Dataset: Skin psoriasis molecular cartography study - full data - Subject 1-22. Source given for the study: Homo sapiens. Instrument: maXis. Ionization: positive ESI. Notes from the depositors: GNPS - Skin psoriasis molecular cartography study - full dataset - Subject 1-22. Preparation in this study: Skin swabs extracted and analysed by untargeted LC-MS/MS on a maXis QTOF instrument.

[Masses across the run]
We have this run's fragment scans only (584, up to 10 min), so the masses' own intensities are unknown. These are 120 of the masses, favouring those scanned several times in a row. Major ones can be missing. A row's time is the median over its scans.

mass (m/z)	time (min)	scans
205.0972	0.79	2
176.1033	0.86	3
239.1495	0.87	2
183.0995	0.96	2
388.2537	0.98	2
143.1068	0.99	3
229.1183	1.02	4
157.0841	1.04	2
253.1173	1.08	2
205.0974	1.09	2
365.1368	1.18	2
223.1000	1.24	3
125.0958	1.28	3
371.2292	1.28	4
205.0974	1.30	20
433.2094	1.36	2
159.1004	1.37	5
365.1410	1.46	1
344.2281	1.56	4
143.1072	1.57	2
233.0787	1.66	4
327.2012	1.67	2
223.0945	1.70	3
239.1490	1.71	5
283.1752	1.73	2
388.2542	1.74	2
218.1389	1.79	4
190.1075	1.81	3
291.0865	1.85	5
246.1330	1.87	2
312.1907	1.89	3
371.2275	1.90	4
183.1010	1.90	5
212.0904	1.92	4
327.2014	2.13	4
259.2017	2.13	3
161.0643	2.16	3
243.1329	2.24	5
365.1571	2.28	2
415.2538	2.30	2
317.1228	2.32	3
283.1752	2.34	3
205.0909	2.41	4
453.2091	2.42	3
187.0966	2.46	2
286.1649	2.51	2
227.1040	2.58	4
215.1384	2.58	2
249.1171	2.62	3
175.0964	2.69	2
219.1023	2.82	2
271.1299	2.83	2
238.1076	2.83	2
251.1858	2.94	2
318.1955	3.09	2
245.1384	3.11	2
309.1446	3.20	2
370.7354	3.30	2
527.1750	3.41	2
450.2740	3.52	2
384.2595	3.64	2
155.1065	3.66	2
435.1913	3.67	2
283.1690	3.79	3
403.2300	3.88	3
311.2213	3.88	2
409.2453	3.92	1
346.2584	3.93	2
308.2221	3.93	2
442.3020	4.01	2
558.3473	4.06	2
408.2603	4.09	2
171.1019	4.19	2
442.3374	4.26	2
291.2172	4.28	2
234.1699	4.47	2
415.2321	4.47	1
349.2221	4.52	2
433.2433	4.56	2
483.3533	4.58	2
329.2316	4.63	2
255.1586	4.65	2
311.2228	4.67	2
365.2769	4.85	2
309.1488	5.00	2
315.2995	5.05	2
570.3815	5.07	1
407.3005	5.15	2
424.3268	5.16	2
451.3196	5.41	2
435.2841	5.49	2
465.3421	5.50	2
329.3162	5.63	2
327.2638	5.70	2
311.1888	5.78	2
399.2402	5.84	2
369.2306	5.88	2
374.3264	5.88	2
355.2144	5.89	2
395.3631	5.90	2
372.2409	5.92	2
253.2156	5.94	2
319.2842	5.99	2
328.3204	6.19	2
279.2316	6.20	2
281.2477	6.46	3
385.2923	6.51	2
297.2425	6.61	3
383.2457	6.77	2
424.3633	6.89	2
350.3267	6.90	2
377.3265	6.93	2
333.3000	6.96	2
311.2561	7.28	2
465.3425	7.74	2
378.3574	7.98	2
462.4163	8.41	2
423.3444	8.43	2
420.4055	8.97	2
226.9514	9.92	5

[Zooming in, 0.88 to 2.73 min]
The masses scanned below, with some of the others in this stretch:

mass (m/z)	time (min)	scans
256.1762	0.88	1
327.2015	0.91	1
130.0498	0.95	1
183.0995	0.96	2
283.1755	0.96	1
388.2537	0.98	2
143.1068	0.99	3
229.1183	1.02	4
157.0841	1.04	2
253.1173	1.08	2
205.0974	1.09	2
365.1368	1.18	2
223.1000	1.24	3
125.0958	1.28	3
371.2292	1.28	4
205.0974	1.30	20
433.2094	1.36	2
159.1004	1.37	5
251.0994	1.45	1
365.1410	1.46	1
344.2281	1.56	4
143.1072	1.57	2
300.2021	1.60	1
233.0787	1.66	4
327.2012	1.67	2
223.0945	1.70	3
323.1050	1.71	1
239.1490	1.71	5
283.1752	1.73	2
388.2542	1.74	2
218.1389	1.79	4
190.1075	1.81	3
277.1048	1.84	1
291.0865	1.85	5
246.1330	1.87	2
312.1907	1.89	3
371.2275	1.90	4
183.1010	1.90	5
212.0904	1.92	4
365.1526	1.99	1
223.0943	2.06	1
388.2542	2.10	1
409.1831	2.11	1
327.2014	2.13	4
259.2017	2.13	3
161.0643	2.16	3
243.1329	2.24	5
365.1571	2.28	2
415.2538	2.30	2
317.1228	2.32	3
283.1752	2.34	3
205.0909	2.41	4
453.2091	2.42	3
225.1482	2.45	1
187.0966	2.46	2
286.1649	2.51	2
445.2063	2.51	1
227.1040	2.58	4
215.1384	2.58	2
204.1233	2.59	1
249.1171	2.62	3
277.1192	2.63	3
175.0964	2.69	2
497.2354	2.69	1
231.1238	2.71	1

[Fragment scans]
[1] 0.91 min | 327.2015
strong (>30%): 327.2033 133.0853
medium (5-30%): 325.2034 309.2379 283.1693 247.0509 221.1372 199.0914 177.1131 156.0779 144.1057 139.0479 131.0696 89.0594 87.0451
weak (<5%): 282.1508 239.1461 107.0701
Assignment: Peaks explained: 177.1131 C8H17O4+, 133.0853 C6H13O3+, 89.0594 C4H9O2+. Tentatively heptaethylene glycol, OCCOCCOCCOCCOCCOCCOCCO (C14H30O8, [M+H]+).
Ranked candidates for C14H30O8 [M+H]+:
heptaethylene glycol, OCCOCCOCCOCCOCCOCCOCCO, p=0.58
CCOC(O)COCCOCCOCCOCCOCCO, p=0.03
something else, p=0.39

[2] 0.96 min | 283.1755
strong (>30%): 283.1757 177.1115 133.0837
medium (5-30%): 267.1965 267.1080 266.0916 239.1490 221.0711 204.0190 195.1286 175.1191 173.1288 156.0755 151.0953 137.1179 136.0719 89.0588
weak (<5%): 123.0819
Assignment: Precursor loses C6H10O4 to 137.1179. Assigned product ions: 239.1490 C10H23O6+, 177.1115 C8H17O4+, 89.0588 C4H9O2+. Ion formula probably C12H27O7+.

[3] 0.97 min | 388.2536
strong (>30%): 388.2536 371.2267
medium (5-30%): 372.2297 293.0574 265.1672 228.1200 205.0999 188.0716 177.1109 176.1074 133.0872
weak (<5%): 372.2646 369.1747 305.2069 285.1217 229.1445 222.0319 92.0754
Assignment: Precursor loses NH3 to 371.2267. Likely Octaethylene glycol, OCCOCCOCCOCCOCCOCCOCCOCCO (C16H34O9, [M+NH4]+). This scan alone may not settle the call.
Ranked candidates for C16H34O9 [M+NH4]+:
Octaethylene glycol, OCCOCCOCCOCCOCCOCCOCCOCCO, p=0.73
something else, p=0.27

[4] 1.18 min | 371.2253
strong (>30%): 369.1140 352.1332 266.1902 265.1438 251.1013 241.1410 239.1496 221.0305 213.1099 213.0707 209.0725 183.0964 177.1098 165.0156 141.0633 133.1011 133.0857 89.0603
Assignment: Small ions: 133.1011 C10H13+, 89.0603 C4H9O2+. Possible markers: 89.0603 (polyethylene glycol unit). No confident formula. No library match.

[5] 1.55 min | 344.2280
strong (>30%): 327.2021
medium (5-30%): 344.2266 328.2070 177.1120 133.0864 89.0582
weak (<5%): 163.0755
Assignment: Fragments: 327.2021 C14H31O8+, 177.1120 C8H17O4+, 163.0755 C10H11O2+, 133.0864 C6H13O3+. [M+NH4]+ of C14H30O8: heptaethylene glycol, OCCOCCOCCOCCOCCOCCOCCO. Class: Organooxygen compounds.
Ranked candidates for C14H30O8 [M+NH4]+:
heptaethylene glycol, OCCOCCOCCOCCOCCOCCOCCO, p=0.96
something else, p=0.04

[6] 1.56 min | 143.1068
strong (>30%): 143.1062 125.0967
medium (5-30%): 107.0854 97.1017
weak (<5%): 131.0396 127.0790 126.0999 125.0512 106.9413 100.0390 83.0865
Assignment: Likely formula C8H14O2 ([M+H]+, ion C8H15O2+).
Ranked candidates for C8H14O2 [M+H]+:
CCCC1CCCC(=O)O1, p=0.23
gamma-Octanolactone, CCCCC1CCC(=O)O1, p=0.12
something else, p=0.65

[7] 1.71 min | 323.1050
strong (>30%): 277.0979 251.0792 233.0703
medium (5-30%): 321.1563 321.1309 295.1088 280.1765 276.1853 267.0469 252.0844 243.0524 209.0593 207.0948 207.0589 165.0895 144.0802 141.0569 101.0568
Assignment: Precursor loses CO to 295.1088, CH2O2 to 277.0979. Small ions: 144.0802 C10H10N+. No confident formula. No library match.

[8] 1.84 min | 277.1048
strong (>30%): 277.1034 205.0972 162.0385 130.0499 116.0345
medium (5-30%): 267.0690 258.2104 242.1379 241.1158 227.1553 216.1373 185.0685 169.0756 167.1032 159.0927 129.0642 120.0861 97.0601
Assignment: Ion formula probably C10H22KO6+. This ion alone may not settle the call. Much of the strong signal is not assigned to this ion.

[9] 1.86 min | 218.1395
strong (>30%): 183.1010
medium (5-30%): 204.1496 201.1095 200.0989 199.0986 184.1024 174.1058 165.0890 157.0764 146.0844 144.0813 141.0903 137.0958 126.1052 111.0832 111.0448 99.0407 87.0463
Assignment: Fragments: 183.1010 C10H15O3+, 141.0903 C8H13O2+, 137.0958 C9H13O+, 111.0448 C6H7O2+. The ion is C10H20NO4+.

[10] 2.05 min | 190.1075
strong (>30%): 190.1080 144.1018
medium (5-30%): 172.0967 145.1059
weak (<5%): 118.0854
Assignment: Assigned product ions: 172.0967 C8H14NO3+, 144.1018 C7H14NO2+, 118.0854 C5H12NO2+. The ion is C8H16NO4+.

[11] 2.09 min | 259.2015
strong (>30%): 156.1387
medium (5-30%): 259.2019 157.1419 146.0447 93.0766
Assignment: Likely formula C13H26N2O3 ([M+H]+, ion C13H27N2O3+). This scan alone may not settle the call.

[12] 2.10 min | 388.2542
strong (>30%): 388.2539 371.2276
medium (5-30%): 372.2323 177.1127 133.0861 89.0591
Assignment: Precursor loses NH3 to 371.2276. Fragment formulas: 371.2276 C16H35O9+, 177.1127 C8H17O4+, 133.0861 C6H13O3+. Likely Octaethylene glycol, OCCOCCOCCOCCOCCOCCOCCOCCO (C16H34O9, [M+NH4]+).
Ranked candidates for C16H34O9 [M+NH4]+:
Octaethylene glycol, OCCOCCOCCOCCOCCOCCOCCOCCO, p=0.89
something else, p=0.11

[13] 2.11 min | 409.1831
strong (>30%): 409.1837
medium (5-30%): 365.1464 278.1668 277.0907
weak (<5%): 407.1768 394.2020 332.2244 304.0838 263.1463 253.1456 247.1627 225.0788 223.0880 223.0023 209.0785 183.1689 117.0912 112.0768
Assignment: Appears at about the same time as scan 12, and the two masses fit one molecule, C16H34O9, as [M+NH4]+ there and [M+K]+ here. The ion is then C16H34KO9+.

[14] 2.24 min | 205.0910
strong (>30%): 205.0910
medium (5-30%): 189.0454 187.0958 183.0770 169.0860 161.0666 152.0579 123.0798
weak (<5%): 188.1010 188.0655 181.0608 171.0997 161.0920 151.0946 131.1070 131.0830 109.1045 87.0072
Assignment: Precursor loses NH3 to 188.0655. No confident formula. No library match.

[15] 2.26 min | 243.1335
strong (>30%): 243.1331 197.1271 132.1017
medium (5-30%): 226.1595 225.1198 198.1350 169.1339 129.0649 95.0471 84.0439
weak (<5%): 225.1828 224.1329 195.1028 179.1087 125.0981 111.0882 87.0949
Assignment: Peaks explained: 197.1271 C10H17N2O2+, 169.1339 C9H17N2O+, 132.1017 C6H14NO2+, 129.0649 C5H9N2O2+, 84.0439 C4H6NO+. Likely formula C11H18N2O4 ([M+H]+, ion C11H19N2O4+). Class: Carboxylic acids and derivatives.
Ranked candidates for C11H18N2O4 [M+H]+:
Pyroglutamylleucine, CC(C)CC(NC(=O)C1CCC(=O)N1)C(=O)O, p=0.31
PyroglutamylIsoleucine, CCC(C)C(NC(=O)C1CCC(=O)N1)C(=O)O, p=0.08
something else, p=0.61

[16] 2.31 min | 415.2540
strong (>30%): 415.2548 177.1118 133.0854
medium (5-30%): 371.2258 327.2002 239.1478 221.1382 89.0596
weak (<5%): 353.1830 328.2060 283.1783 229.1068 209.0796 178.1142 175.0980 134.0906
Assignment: Assigned product ions: 177.1118 C8H17O4+, 133.0854 C6H13O3+. C18H38O10, [M+H]+: Nonaethylene glycol or an isomer (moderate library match). OCCOCCOCCOCCOCCOCCOCCOCCOCCO

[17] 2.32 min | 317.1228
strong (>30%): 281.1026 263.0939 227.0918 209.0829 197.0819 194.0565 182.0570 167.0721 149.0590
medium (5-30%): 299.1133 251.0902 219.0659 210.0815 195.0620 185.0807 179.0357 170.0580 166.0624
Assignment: Precursor loses H2O to 299.1133, 2 H2O to 281.1026, C5H8O4 to 185.0807. Fragment formulas: 281.1026 C14H17O6+, 227.0918 C11H15O5+, 197.0819 C10H13O4+, 149.0590 C9H9O2+. Likely formula C14H20O8 ([M+H]+, ion C14H21O8+).

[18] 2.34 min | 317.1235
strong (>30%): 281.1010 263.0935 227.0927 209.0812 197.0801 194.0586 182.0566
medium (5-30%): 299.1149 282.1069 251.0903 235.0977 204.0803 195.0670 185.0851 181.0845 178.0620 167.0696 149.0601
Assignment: Precursor loses 2 H2O to 281.1010, 3 H2O to 263.0935. Assigned product ions: 227.0927 C11H15O5+, 209.0812 C11H13O4+, 197.0801 C10H13O4+. Likely formula C14H20O8 ([M+H]+, ion C14H21O8+).

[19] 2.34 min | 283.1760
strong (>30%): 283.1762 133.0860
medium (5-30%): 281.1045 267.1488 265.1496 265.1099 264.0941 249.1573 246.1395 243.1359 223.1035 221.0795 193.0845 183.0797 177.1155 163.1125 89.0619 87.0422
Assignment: Peaks explained: 163.1125 C11H15O+, 133.0860 C6H13O3+. Tentatively Hexaethylene glycol, OCCOCCOCCOCCOCCOCCO (C12H26O7, [M+H]+). Much of the strong signal is not assigned to this ion.

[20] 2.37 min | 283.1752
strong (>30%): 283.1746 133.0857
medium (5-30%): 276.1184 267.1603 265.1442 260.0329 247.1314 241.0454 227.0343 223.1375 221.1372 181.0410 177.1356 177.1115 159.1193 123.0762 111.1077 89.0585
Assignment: The ion is C12H27O7+. This scan alone may not settle the call.

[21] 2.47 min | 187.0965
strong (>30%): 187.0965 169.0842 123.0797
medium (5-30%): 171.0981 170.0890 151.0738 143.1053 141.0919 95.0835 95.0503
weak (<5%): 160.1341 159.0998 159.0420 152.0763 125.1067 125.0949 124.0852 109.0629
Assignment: Precursor loses CH2O2 to 141.0919, CH2O2 + H2O to 123.0797. Likely formula C9H14O4 ([M+H]+, ion C9H15O4+). This scan alone may not settle the call.

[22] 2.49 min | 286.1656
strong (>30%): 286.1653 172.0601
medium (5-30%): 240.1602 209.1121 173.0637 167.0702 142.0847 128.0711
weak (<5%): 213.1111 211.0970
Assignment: Fragments: 240.1602 C13H22NO3+, 172.0601 C7H10NO4+, 167.0702 C9H11O3+, 128.0711 C6H10NO2+. Ion formula probably C14H24NO5+.

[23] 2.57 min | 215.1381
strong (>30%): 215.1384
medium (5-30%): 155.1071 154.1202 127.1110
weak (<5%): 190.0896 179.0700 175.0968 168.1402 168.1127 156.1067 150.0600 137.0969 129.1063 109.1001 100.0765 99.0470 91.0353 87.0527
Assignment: Ion formula probably C10H19N2O3+. This scan alone may not settle the call.

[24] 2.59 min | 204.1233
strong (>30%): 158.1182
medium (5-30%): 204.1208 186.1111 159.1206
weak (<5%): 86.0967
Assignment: Assigned product ions: 186.1111 C9H16NO3+, 158.1182 C8H16NO2+, 86.0967 C5H12N+. The ion is C9H18NO4+.

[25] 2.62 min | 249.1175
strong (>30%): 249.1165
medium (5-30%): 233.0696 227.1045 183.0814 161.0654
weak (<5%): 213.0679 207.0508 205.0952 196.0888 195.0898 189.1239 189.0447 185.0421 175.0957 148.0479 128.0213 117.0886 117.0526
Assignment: No confident formula. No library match.

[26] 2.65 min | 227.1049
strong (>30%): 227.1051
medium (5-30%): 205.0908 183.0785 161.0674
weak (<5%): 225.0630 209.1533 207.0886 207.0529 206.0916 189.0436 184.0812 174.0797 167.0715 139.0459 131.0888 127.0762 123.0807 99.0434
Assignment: Small ions: 127.0762 C7H11O2+. No confident formula. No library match.

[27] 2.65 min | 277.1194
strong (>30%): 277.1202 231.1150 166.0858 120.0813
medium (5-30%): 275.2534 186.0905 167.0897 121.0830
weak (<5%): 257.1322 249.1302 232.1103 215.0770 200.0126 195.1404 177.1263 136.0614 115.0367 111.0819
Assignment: Precursor loses CH2O2 to 231.1150. Peaks explained: 186.0905 C12H12NO+, 166.0858 C9H12NO2+, 120.0813 C8H10N+. Ion formula probably C14H17N2O4+.

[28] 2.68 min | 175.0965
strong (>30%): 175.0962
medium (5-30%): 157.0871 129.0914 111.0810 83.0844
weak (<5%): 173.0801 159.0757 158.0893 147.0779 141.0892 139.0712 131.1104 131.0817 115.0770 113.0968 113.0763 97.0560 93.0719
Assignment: Precursor loses H2O to 157.0871, CH2O2 to 129.0914, CH2O2 + H2O to 111.0810. The ion is C8H15O4+. This scan alone may not settle the call.

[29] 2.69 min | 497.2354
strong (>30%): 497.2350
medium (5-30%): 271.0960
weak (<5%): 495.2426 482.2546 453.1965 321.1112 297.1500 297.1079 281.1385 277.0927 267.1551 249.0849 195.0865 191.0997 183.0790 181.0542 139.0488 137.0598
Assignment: No confident formula. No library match.

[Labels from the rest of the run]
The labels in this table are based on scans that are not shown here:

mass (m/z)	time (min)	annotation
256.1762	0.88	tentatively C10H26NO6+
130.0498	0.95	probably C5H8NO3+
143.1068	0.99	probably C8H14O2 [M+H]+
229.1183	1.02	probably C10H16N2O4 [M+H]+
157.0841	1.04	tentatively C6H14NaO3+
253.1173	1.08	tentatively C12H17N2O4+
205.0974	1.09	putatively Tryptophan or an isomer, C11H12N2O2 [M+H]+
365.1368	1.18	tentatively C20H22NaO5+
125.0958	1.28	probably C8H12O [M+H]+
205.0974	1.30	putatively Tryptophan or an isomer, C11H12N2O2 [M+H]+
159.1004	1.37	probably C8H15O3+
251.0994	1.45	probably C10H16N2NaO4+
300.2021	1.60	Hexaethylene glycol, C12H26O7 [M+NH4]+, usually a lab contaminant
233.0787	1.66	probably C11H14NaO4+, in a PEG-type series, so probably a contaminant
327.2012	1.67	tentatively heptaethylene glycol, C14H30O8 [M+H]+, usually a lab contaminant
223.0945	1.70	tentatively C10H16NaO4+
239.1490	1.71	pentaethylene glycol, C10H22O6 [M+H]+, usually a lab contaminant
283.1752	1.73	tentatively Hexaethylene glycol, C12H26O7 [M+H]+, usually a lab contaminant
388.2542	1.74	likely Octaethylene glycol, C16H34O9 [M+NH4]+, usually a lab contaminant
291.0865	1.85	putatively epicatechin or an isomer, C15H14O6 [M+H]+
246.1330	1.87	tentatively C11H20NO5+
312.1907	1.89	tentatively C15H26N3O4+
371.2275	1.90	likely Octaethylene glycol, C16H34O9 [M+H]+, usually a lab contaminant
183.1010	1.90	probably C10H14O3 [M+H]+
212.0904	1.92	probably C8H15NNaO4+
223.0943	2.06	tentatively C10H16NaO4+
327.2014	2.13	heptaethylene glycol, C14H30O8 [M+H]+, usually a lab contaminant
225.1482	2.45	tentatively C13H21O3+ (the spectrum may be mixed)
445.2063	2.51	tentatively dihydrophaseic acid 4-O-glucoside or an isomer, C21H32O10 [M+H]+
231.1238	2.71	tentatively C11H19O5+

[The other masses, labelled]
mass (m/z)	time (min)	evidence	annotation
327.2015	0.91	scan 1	tentatively heptaethylene glycol, C14H30O8 [M+H]+, usually a lab contaminant
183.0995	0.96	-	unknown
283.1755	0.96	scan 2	tentatively C12H27O7+
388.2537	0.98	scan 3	likely Octaethylene glycol, C16H34O9 [M+NH4]+, usually a lab contaminant
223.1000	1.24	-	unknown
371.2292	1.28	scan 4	unknown
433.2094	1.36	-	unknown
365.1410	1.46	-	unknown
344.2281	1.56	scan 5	heptaethylene glycol, C14H30O8 [M+NH4]+, usually a lab contaminant
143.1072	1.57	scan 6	probably C8H14O2 [M+H]+
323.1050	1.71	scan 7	unknown
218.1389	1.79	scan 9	C10H20NO4+
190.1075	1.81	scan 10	C8H16NO4+
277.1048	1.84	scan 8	tentatively C10H22KO6+ (the spectrum may be mixed), in a PEG-type series, so probably a contaminant
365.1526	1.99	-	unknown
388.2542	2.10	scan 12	likely Octaethylene glycol, C16H34O9 [M+NH4]+, usually a lab contaminant
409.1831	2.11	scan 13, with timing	probably [M+K]+ of the molecule that gives 388.2542 (likely Octaethylene glycol), usually a lab contaminant
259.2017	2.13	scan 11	probably C13H26N2O3 [M+H]+
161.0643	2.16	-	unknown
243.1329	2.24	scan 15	probably C11H18N2O4 [M+H]+
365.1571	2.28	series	likely a PEG-type polymer or detergent, in a series 44.026 Da apart in neutral mass
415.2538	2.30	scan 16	tentatively Nonaethylene glycol or an isomer, C18H38O10 [M+H]+, usually a lab contaminant
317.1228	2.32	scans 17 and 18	probably C14H20O8 [M+H]+
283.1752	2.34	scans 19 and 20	tentatively Hexaethylene glycol, C12H26O7 [M+H]+ (the spectrum may be mixed), usually a lab contaminant
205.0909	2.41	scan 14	unknown
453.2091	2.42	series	likely a PEG-type polymer or detergent, in a series 44.026 Da apart in neutral mass
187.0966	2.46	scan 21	probably C9H14O4 [M+H]+
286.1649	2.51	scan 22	tentatively C14H24NO5+
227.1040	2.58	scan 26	unknown
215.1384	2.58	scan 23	tentatively C10H19N2O3+
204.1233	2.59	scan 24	C9H18NO4+
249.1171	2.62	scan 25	unknown
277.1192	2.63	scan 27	tentatively C14H17N2O4+
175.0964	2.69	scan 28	probably C8H15O4+
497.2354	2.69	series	likely a PEG-type polymer or detergent, in a series 44.026 Da apart in neutral mass

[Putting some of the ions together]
- At 2.10 min, 2 masses probably come from one molecule, likely Octaethylene glycol (C16H34O9), usually a lab contaminant: 388.2542 [M+NH4]+ and 409.1831 [M+K]+.